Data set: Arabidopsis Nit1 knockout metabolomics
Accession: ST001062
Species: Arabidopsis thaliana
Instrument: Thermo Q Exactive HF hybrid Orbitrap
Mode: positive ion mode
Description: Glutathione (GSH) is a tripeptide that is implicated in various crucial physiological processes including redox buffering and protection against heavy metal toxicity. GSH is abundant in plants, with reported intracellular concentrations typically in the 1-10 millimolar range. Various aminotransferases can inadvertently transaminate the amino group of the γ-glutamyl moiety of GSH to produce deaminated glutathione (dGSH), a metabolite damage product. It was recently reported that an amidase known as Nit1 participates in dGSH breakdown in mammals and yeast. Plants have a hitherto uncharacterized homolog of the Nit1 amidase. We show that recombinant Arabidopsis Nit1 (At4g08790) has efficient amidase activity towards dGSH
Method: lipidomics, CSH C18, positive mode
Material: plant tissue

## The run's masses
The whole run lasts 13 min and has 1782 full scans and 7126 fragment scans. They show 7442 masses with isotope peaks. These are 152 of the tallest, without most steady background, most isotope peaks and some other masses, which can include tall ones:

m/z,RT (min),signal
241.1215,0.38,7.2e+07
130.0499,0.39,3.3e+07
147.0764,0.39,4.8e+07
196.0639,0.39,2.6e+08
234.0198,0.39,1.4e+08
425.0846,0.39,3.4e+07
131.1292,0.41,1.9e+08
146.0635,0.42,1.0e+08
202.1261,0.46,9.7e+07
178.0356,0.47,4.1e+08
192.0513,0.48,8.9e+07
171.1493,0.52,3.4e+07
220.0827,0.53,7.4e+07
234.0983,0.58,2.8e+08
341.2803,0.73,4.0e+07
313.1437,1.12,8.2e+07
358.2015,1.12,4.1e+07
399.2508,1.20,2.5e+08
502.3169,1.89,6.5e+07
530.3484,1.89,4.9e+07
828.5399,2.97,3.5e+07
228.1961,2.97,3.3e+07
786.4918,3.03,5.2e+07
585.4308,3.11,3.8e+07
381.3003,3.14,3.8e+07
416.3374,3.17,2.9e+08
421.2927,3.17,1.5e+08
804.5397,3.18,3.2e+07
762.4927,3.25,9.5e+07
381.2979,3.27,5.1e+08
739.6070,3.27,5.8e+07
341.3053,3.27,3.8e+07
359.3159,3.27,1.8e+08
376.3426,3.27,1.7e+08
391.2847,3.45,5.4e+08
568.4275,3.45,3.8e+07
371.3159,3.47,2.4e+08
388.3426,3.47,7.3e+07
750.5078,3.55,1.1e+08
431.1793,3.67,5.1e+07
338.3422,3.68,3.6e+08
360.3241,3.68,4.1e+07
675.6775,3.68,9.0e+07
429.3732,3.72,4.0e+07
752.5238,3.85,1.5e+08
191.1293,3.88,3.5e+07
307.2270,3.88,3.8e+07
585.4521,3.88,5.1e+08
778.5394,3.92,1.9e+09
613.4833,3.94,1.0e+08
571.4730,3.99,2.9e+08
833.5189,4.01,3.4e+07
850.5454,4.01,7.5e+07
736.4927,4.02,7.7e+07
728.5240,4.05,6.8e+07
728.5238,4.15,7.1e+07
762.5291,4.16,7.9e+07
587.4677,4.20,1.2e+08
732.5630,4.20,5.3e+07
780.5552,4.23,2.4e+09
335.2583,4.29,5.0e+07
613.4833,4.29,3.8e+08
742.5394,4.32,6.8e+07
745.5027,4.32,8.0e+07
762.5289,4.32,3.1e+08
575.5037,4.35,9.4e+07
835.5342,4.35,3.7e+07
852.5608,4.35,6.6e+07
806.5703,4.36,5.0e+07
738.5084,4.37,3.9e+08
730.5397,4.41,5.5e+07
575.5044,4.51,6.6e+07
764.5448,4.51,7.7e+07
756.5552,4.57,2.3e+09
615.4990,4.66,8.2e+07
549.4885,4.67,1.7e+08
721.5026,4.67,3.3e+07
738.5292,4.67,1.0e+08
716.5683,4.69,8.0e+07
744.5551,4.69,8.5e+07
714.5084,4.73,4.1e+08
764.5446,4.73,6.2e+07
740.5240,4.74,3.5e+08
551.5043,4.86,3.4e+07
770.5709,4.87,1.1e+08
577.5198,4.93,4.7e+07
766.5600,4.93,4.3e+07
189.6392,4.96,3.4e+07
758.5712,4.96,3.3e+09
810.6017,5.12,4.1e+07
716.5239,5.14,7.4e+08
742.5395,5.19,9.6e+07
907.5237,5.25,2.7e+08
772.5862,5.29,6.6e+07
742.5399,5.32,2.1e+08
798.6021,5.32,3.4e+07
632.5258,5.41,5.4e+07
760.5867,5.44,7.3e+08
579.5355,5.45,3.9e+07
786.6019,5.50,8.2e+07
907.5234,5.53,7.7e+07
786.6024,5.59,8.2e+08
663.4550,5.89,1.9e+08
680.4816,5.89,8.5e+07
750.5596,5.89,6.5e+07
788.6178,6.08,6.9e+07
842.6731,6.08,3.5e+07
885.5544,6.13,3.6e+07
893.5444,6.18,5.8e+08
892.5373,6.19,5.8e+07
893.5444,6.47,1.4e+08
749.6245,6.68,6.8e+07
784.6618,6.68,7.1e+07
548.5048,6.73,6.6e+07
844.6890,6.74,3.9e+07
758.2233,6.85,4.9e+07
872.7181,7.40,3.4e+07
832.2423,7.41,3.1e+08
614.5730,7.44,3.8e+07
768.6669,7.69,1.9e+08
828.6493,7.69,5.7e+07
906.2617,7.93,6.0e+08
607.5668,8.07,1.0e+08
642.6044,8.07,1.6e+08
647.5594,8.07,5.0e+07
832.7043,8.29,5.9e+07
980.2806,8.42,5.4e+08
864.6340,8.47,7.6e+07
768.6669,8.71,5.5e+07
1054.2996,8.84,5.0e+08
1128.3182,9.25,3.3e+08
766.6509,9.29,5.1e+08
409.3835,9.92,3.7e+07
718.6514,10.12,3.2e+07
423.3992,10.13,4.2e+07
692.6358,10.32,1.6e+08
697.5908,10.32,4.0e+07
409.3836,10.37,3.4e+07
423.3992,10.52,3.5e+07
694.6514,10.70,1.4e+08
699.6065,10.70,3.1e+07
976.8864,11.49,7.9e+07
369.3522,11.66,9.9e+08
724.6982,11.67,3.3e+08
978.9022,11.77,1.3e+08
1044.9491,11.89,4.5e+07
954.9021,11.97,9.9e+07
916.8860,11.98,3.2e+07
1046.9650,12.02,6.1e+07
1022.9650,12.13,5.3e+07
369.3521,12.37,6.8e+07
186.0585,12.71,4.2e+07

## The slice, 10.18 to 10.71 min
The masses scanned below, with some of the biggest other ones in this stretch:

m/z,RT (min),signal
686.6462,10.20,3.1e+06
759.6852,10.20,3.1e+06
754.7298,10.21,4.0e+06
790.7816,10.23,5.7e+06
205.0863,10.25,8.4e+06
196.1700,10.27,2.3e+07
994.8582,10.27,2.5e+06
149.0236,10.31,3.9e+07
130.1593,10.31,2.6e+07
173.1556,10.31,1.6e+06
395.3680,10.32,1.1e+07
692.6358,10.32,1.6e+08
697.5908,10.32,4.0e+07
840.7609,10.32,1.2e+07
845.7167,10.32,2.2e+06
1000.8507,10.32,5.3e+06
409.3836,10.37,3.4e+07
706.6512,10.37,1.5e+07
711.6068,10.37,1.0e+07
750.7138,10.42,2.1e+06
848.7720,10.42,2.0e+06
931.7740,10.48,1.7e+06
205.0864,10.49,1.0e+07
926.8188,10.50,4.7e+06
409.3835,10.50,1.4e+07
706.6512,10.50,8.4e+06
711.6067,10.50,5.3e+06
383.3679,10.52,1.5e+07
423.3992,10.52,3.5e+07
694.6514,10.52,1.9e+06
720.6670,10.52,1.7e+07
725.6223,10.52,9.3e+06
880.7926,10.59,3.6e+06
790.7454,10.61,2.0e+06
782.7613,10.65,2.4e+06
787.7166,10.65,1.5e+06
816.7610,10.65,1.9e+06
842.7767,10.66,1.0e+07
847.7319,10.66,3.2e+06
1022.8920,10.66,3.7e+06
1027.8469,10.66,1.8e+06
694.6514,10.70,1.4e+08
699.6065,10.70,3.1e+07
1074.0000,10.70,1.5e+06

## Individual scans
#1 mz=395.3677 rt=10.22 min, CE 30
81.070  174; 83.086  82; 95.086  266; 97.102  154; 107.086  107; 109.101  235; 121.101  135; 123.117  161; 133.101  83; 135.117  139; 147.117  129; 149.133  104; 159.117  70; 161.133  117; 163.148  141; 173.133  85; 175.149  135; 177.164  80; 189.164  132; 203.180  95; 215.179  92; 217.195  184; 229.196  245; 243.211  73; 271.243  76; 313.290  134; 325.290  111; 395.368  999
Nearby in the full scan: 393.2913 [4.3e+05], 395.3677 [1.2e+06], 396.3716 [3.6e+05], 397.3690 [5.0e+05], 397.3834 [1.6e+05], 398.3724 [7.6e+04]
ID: Ion formula C29H47+; adduct and structure open. Possibly formed in the source. (p = 0.99).
Annotated peaks:
  395.368 = C29H47+ precursor
  325.290 = C24H37+
  313.290 = C23H37+
  271.243 = C20H31+
  243.211 = C18H27+
  229.196 = C17H25+
  217.195 = C16H25+
  215.179 = C16H23+
  203.180 = C15H23+
  189.164 = C14H21+
  177.164 = C13H21+
  175.149 = C13H19+
  173.133 = C13H17+
  163.148 = C12H19+
  161.133 = C12H17+
  159.117 = C12H15+
  149.133 = C11H17+
  147.117 = C11H15+
  135.117 = C10H15+
  133.101 = C10H13+
  123.117 = C9H15+
  121.101 = C9H13+
  109.101 = C8H13+
  107.086 = C8H11+
  97.102 = C7H13+
  95.086 = C7H11+
  83.086 = C6H11+
  81.070 = C6H9+

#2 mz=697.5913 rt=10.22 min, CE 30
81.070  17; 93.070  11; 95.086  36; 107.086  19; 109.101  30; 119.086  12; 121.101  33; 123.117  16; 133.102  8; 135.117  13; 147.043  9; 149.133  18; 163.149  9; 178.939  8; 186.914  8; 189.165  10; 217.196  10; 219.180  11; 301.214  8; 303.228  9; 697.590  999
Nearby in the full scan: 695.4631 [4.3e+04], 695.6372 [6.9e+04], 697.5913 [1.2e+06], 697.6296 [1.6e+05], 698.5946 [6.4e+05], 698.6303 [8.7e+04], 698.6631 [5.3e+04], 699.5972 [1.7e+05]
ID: Likely the lipid CE 20:3 (C47H78O2, [M+Na]+). This ion alone may not settle the call. (p = 0.80).
Annotated peaks:
  697.590 = C47H78NaO2+ precursor
  301.214 = C18H30NaO2+
  217.196 = C16H25+
  189.165 = C14H21+
  163.149 = C12H19+
  149.133 = C11H17+
  135.117 = C10H15+
  133.102 = C10H13+
  123.117 = C9H15+
  121.101 = C9H13+
  119.086 = C9H11+
  109.101 = C8H13+
  107.086 = C8H11+
  95.086 = C7H11+
  93.070 = C7H9+
  81.070 = C6H9+

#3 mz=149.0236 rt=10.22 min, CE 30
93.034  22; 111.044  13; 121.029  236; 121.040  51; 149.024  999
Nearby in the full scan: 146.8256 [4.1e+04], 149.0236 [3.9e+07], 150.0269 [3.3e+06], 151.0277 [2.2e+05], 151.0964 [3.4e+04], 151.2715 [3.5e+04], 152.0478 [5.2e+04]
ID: Ion formula C8H5O3+; adduct and structure open. (p = 1.00).
Annotated peaks:
  149.024 = C8H5O3+ precursor
  121.029 = C7H5O2+
  93.034 = C6H5O+

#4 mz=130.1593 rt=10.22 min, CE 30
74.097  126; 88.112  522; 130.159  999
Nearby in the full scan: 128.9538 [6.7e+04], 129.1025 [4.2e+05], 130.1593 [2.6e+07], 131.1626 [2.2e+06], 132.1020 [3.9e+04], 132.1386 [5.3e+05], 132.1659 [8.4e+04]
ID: Ion formula C8H20N+; adduct and structure open. (p = 1.00).
Annotated peaks:
  130.159 = C8H20N+ precursor
  88.112 = C5H14N+
  74.097 = C4H12N+

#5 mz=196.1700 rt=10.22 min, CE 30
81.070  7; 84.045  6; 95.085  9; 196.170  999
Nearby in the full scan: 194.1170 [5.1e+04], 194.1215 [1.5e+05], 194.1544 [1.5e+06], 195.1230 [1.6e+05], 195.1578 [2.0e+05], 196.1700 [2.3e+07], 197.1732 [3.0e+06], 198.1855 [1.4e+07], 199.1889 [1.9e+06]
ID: Ion formula C12H22NO+; adduct and structure open. (p = 1.00).
Annotated peaks:
  196.170 = C12H22NO+ precursor
  95.085 = C7H11+
  84.045 = C4H6NO+
  81.070 = C6H9+

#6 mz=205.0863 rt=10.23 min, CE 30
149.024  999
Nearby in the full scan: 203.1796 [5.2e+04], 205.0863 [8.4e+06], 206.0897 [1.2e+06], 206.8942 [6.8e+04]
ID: Ion formula C12H13O3+; adduct and structure open. (p = 0.96).
Ranked candidates:
  4-acetyl-2-prop-2-enoxybenzaldehyde, C=CCOc1cc(C(C)=O)ccc1C=O as [M+H]+: 0.07
  Monobutyl phthalate, CCCCOC(=O)c1ccccc1C(=O)O as [M+H-H2O]+: 0.03
  5'-methylspiro[2-benzofuran-3,2'-oxolane]-1-one, CC1CCC2(OC(=O)c3ccccc32)O1 as [M+H]+: 0.03
  none of these: 0.87
Annotated peaks:
  149.024 = C8H5O3+

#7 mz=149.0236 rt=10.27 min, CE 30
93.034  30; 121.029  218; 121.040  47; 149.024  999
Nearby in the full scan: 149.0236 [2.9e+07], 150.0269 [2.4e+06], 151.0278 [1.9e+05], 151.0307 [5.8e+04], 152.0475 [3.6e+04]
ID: Ion formula C8H5O3+; adduct and structure open. (p = 1.00).
Annotated peaks:
  149.024 = C8H5O3+ precursor
  121.029 = C7H5O2+
  93.034 = C6H5O+

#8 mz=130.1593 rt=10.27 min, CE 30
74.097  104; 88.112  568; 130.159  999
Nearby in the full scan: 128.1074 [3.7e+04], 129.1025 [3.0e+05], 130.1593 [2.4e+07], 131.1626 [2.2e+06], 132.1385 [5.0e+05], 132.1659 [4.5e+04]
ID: Ion formula C8H20N+; adduct and structure open. (p = 1.00). Class: Organonitrogen compounds.
Annotated peaks:
  130.159 = C8H20N+ precursor
  88.112 = C5H14N+
  74.097 = C4H12N+

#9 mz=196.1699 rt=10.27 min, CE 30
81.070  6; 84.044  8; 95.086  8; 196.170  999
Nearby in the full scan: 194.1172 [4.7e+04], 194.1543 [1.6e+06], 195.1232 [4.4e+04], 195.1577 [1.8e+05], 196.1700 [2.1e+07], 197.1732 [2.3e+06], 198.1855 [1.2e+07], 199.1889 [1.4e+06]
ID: Ion formula C12H22NO+; adduct and structure open. (p = 1.00).
Annotated peaks:
  196.170 = C12H22NO+ precursor
  95.086 = C7H11+
  84.044 = C4H6NO+
  81.070 = C6H9+

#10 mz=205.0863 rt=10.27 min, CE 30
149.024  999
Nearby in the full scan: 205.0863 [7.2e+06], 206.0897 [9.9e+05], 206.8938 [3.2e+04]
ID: Ion formula C12H13O3+; adduct and structure open. (p = 0.96).
Ranked candidates:
  4-acetyl-2-prop-2-enoxybenzaldehyde, C=CCOc1cc(C(C)=O)ccc1C=O as [M+H]+: 0.07
  Monobutyl phthalate, CCCCOC(=O)c1ccccc1C(=O)O as [M+H-H2O]+: 0.04
  5'-methylspiro[2-benzofuran-3,2'-oxolane]-1-one, CC1CCC2(OC(=O)c3ccccc32)O1 as [M+H]+: 0.03
  none of these: 0.86
Annotated peaks:
  149.024 = C8H5O3+

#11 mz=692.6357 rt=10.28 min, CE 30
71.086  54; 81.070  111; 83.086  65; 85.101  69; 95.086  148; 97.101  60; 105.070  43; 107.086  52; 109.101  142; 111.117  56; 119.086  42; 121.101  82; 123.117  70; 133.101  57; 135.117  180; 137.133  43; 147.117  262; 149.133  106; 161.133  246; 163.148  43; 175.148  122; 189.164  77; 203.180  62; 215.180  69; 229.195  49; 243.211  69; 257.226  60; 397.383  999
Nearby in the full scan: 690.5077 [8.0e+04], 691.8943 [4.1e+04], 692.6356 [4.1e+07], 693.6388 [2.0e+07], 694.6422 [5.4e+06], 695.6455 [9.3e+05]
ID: Comes out with scan 2, and together they fit one molecule, C47H78O2, as [M+Na]+ there and [M+NH4]+ here. That would make the ion C47H82NO2+.
Ranked candidates for C47H78O2 [M+NH4]+:
  CCCCCC=CCC=CCC=CCCCCC(=O)OC1CCC2(C)C(=CCC3C2CCC2(C)C(C(C)CCC(CC)C(C)C)CCC32)C1: 0.48
  none of these: 0.52
Annotated peaks:
  397.383 = C29H49+
  257.226 = C19H29+
  243.211 = C18H27+
  229.195 = C17H25+
  215.180 = C16H23+
  203.180 = C15H23+
  189.164 = C14H21+
  175.148 = C13H19+
  163.148 = C12H19+
  161.133 = C12H17+
  149.133 = C11H17+
  147.117 = C11H15+
  137.133 = C10H17+
  135.117 = C10H15+
  133.101 = C10H13+
  123.117 = C9H15+
  121.101 = C9H13+
  119.086 = C9H11+
  111.117 = C8H15+
  109.101 = C8H13+
  107.086 = C8H11+
  105.070 = C8H9+
  97.101 = C7H13+
  95.086 = C7H11+
  85.101 = C6H13+
  83.086 = C6H11+
  81.070 = C6H9+
  71.086 = C5H11+

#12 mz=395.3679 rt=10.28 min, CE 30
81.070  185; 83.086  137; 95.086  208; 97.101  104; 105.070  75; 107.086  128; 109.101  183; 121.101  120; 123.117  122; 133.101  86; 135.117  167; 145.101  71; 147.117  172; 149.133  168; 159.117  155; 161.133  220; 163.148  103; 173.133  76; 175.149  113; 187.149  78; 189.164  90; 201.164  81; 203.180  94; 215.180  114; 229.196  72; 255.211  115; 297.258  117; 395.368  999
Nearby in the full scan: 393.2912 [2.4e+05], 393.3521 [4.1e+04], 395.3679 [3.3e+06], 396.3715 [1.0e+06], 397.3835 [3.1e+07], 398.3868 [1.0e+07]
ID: Ion formula C29H47+; adduct and structure open. (p = 0.99).
Annotated peaks:
  395.368 = C29H47+ precursor
  297.258 = C22H33+
  255.211 = C19H27+
  229.196 = C17H25+
  215.180 = C16H23+
  203.180 = C15H23+
  201.164 = C15H21+
  189.164 = C14H21+
  187.149 = C14H19+
  175.149 = C13H19+
  173.133 = C13H17+
  163.148 = C12H19+
  161.133 = C12H17+
  159.117 = C12H15+
  149.133 = C11H17+
  147.117 = C11H15+
  145.101 = C11H13+
  135.117 = C10H15+
  133.101 = C10H13+
  123.117 = C9H15+
  121.101 = C9H13+
  109.101 = C8H13+
  107.086 = C8H11+
  105.070 = C8H9+
  97.101 = C7H13+
  95.086 = C7H11+
  83.086 = C6H11+
  81.070 = C6H9+

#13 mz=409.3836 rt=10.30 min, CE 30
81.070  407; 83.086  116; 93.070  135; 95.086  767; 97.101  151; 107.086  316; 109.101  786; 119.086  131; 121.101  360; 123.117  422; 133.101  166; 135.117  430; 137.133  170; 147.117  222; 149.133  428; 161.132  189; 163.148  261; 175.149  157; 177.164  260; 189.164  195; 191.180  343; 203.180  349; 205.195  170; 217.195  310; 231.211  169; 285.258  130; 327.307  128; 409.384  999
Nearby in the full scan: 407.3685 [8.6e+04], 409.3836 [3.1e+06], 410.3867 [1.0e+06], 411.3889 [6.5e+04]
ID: Ion formula C30H49+; adduct and structure open. (p = 1.00).
Annotated peaks:
  409.384 = C30H49+ precursor
  285.258 = C21H33+
  231.211 = C17H27+
  217.195 = C16H25+
  205.195 = C15H25+
  203.180 = C15H23+
  191.180 = C14H23+
  189.164 = C14H21+
  177.164 = C13H21+
  175.149 = C13H19+
  163.148 = C12H19+
  161.132 = C12H17+
  149.133 = C11H17+
  147.117 = C11H15+
  137.133 = C10H17+
  135.117 = C10H15+
  133.101 = C10H13+
  123.117 = C9H15+
  121.101 = C9H13+
  119.086 = C9H11+
  109.101 = C8H13+
  107.086 = C8H11+
  97.101 = C7H13+
  95.086 = C7H11+
  93.070 = C7H9+
  83.086 = C6H11+
  81.070 = C6H9+

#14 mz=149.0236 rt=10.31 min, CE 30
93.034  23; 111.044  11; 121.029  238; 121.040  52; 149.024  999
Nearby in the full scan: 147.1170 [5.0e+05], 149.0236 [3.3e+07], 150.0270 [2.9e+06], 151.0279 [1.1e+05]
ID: Ion formula C8H5O3+; adduct and structure open. (p = 1.00).
Annotated peaks:
  149.024 = C8H5O3+ precursor
  121.029 = C7H5O2+
  93.034 = C6H5O+

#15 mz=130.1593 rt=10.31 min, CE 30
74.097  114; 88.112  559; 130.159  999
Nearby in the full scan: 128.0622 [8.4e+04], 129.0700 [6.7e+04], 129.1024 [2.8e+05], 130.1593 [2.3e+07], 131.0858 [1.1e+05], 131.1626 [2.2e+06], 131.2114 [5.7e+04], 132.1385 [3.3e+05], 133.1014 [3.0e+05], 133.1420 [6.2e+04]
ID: Ion formula C8H20N+; adduct and structure open. (p = 1.00). Class: Organonitrogen compounds.
Annotated peaks:
  130.159 = C8H20N+ precursor
  88.112 = C5H14N+
  74.097 = C4H12N+

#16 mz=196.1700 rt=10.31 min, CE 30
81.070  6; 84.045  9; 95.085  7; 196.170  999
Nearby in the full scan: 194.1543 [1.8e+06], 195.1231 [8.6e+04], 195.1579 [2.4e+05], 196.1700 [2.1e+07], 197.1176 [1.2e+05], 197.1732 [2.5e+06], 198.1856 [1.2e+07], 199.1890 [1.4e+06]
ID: Ion formula C12H22NO+; adduct and structure open. (p = 1.00).
Annotated peaks:
  196.170 = C12H22NO+ precursor
  95.085 = C7H11+
  84.045 = C4H6NO+
  81.070 = C6H9+

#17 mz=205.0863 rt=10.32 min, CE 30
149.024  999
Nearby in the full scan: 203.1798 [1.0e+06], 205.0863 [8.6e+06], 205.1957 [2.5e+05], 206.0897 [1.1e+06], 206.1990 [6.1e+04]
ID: Ion formula C12H13O3+; adduct and structure open. (p = 0.96).
Annotated peaks:
  149.024 = C8H5O3+

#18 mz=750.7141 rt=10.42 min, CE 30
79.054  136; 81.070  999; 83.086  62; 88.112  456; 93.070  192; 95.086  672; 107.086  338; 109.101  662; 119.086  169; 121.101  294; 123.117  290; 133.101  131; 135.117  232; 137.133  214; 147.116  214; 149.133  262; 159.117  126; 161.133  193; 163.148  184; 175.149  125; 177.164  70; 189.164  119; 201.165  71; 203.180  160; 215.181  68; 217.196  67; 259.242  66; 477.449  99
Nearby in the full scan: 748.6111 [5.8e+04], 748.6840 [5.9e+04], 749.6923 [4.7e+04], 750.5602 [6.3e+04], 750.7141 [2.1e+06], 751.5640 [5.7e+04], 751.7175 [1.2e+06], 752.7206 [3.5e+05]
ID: Ion formula C51H92NO2+; adduct and structure open. (p = 0.92).
Annotated peaks:
  259.242 = C19H31+
  217.196 = C16H25+
  215.181 = C16H23+
  203.180 = C15H23+
  201.165 = C15H21+
  189.164 = C14H21+
  177.164 = C13H21+
  175.149 = C13H19+
  163.148 = C12H19+
  161.133 = C12H17+
  159.117 = C12H15+
  149.133 = C11H17+
  147.116 = C11H15+
  137.133 = C10H17+
  135.117 = C10H15+
  133.101 = C10H13+
  123.117 = C9H15+
  121.101 = C9H13+
  119.086 = C9H11+
  109.101 = C8H13+
  107.086 = C8H11+
  95.086 = C7H11+
  93.070 = C7H9+
  83.086 = C6H11+
  81.070 = C6H9+
  79.054 = C6H7+

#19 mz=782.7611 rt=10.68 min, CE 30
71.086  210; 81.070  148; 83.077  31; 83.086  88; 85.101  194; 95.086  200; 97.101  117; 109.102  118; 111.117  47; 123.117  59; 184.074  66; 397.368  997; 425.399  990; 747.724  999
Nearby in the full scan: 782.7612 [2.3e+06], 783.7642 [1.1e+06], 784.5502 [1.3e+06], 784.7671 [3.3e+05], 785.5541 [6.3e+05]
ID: Ion formula probably C49H100NO5+.
Annotated peaks:
  747.724 = C49H95O4+
  425.399 = C27H53O3+
  397.368 = C25H49O3+
  123.117 = C9H15+
  111.117 = C8H15+
  109.102 = C8H13+
  97.101 = C7H13+
  95.086 = C7H11+
  85.101 = C6H13+
  83.086 = C6H11+
  81.070 = C6H9+
  71.086 = C5H11+

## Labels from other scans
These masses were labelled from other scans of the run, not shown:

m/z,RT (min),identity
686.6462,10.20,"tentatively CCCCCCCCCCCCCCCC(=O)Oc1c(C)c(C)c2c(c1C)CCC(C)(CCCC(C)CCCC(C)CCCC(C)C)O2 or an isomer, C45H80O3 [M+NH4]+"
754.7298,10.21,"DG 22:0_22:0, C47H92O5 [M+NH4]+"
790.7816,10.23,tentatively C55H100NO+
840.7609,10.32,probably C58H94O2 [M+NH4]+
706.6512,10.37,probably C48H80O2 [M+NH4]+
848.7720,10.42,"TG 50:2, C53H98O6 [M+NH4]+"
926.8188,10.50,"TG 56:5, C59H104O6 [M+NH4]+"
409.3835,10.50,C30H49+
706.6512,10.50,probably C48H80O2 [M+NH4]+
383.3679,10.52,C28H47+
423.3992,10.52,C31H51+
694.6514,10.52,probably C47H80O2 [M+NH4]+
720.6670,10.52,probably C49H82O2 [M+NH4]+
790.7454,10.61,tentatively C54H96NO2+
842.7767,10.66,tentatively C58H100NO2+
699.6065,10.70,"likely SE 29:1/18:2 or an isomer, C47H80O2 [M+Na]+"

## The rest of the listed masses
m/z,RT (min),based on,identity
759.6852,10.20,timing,probably [M+Na]+ of the molecule that gives 754.7298 (DG 22:0_22:0)
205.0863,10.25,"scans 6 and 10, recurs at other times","C12H13O3+ (perhaps background, or a peak's tail)"
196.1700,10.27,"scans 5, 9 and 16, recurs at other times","C12H22NO+ (perhaps background, or a peak's tail)"
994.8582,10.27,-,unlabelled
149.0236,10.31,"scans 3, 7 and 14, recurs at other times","C8H5O3+ (perhaps background, or a peak's tail)"
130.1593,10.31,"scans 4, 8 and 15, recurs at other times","C8H20N+ (perhaps background, or a peak's tail)"
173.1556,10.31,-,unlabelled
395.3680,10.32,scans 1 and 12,C29H47+
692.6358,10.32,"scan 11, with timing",probably [M+NH4]+ of the molecule that gives 697.5908 (likely CE 20:3)
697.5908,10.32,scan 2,"likely CE 20:3, C47H78O2 [M+Na]+"
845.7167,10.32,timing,probably [M+Na]+ of the molecule that gives 840.7609 (C58H94O2)
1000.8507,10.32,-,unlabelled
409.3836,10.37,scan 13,C30H49+
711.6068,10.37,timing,probably [M+Na]+ of the molecule that gives 706.6512 (C48H80O2)
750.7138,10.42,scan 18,C51H92NO2+
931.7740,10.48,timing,probably [M+Na]+ of the molecule that gives 926.8188 (TG 56:5)
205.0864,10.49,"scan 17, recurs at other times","C12H13O3+ (perhaps background, or a peak's tail)"
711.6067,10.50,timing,probably [M+Na]+ of the molecule that gives 706.6512 (C48H80O2)
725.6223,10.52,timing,probably [M+Na]+ of the molecule that gives 720.6670 (C49H82O2)
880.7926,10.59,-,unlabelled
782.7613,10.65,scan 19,tentatively C49H100NO5+
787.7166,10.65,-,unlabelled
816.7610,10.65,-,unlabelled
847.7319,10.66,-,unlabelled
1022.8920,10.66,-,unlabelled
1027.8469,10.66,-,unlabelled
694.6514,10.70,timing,probably [M+NH4]+ of the molecule that gives 699.6065 (likely SE 29:1/18:2 or an isomer)
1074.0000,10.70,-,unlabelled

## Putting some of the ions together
- At 10.21 min, 2 masses probably come from one molecule, DG 22:0_22:0 (C47H92O5): 754.7298 [M+NH4]+ and 759.6852 [M+Na]+.
- At 10.32 min, 2 masses probably come from one molecule, likely CE 20:3 (C47H78O2): 697.5908 [M+Na]+ and 692.6358 [M+NH4]+.
- At 10.32 min, 2 masses probably come from one molecule, C58H94O2: 840.7609 [M+NH4]+ and 845.7167 [M+Na]+.
- At 10.37 min, 2 masses probably come from one molecule, C48H80O2: 706.6512 [M+NH4]+ and 711.6068 [M+Na]+.
- At 10.50 min, 2 masses probably come from one molecule, TG 56:5 (C59H104O6): 926.8188 [M+NH4]+ and 931.7740 [M+Na]+.
- At 10.50 min, 2 masses probably come from one molecule, C48H80O2: 706.6512 [M+NH4]+ and 711.6067 [M+Na]+.
- At 10.52 min, 2 masses probably come from one molecule, C49H82O2: 720.6670 [M+NH4]+ and 725.6223 [M+Na]+.
- At 10.70 min, 2 masses probably come from one molecule, likely SE 29:1/18:2 or an isomer (C47H80O2): 699.6065 [M+Na]+ and 694.6514 [M+NH4]+.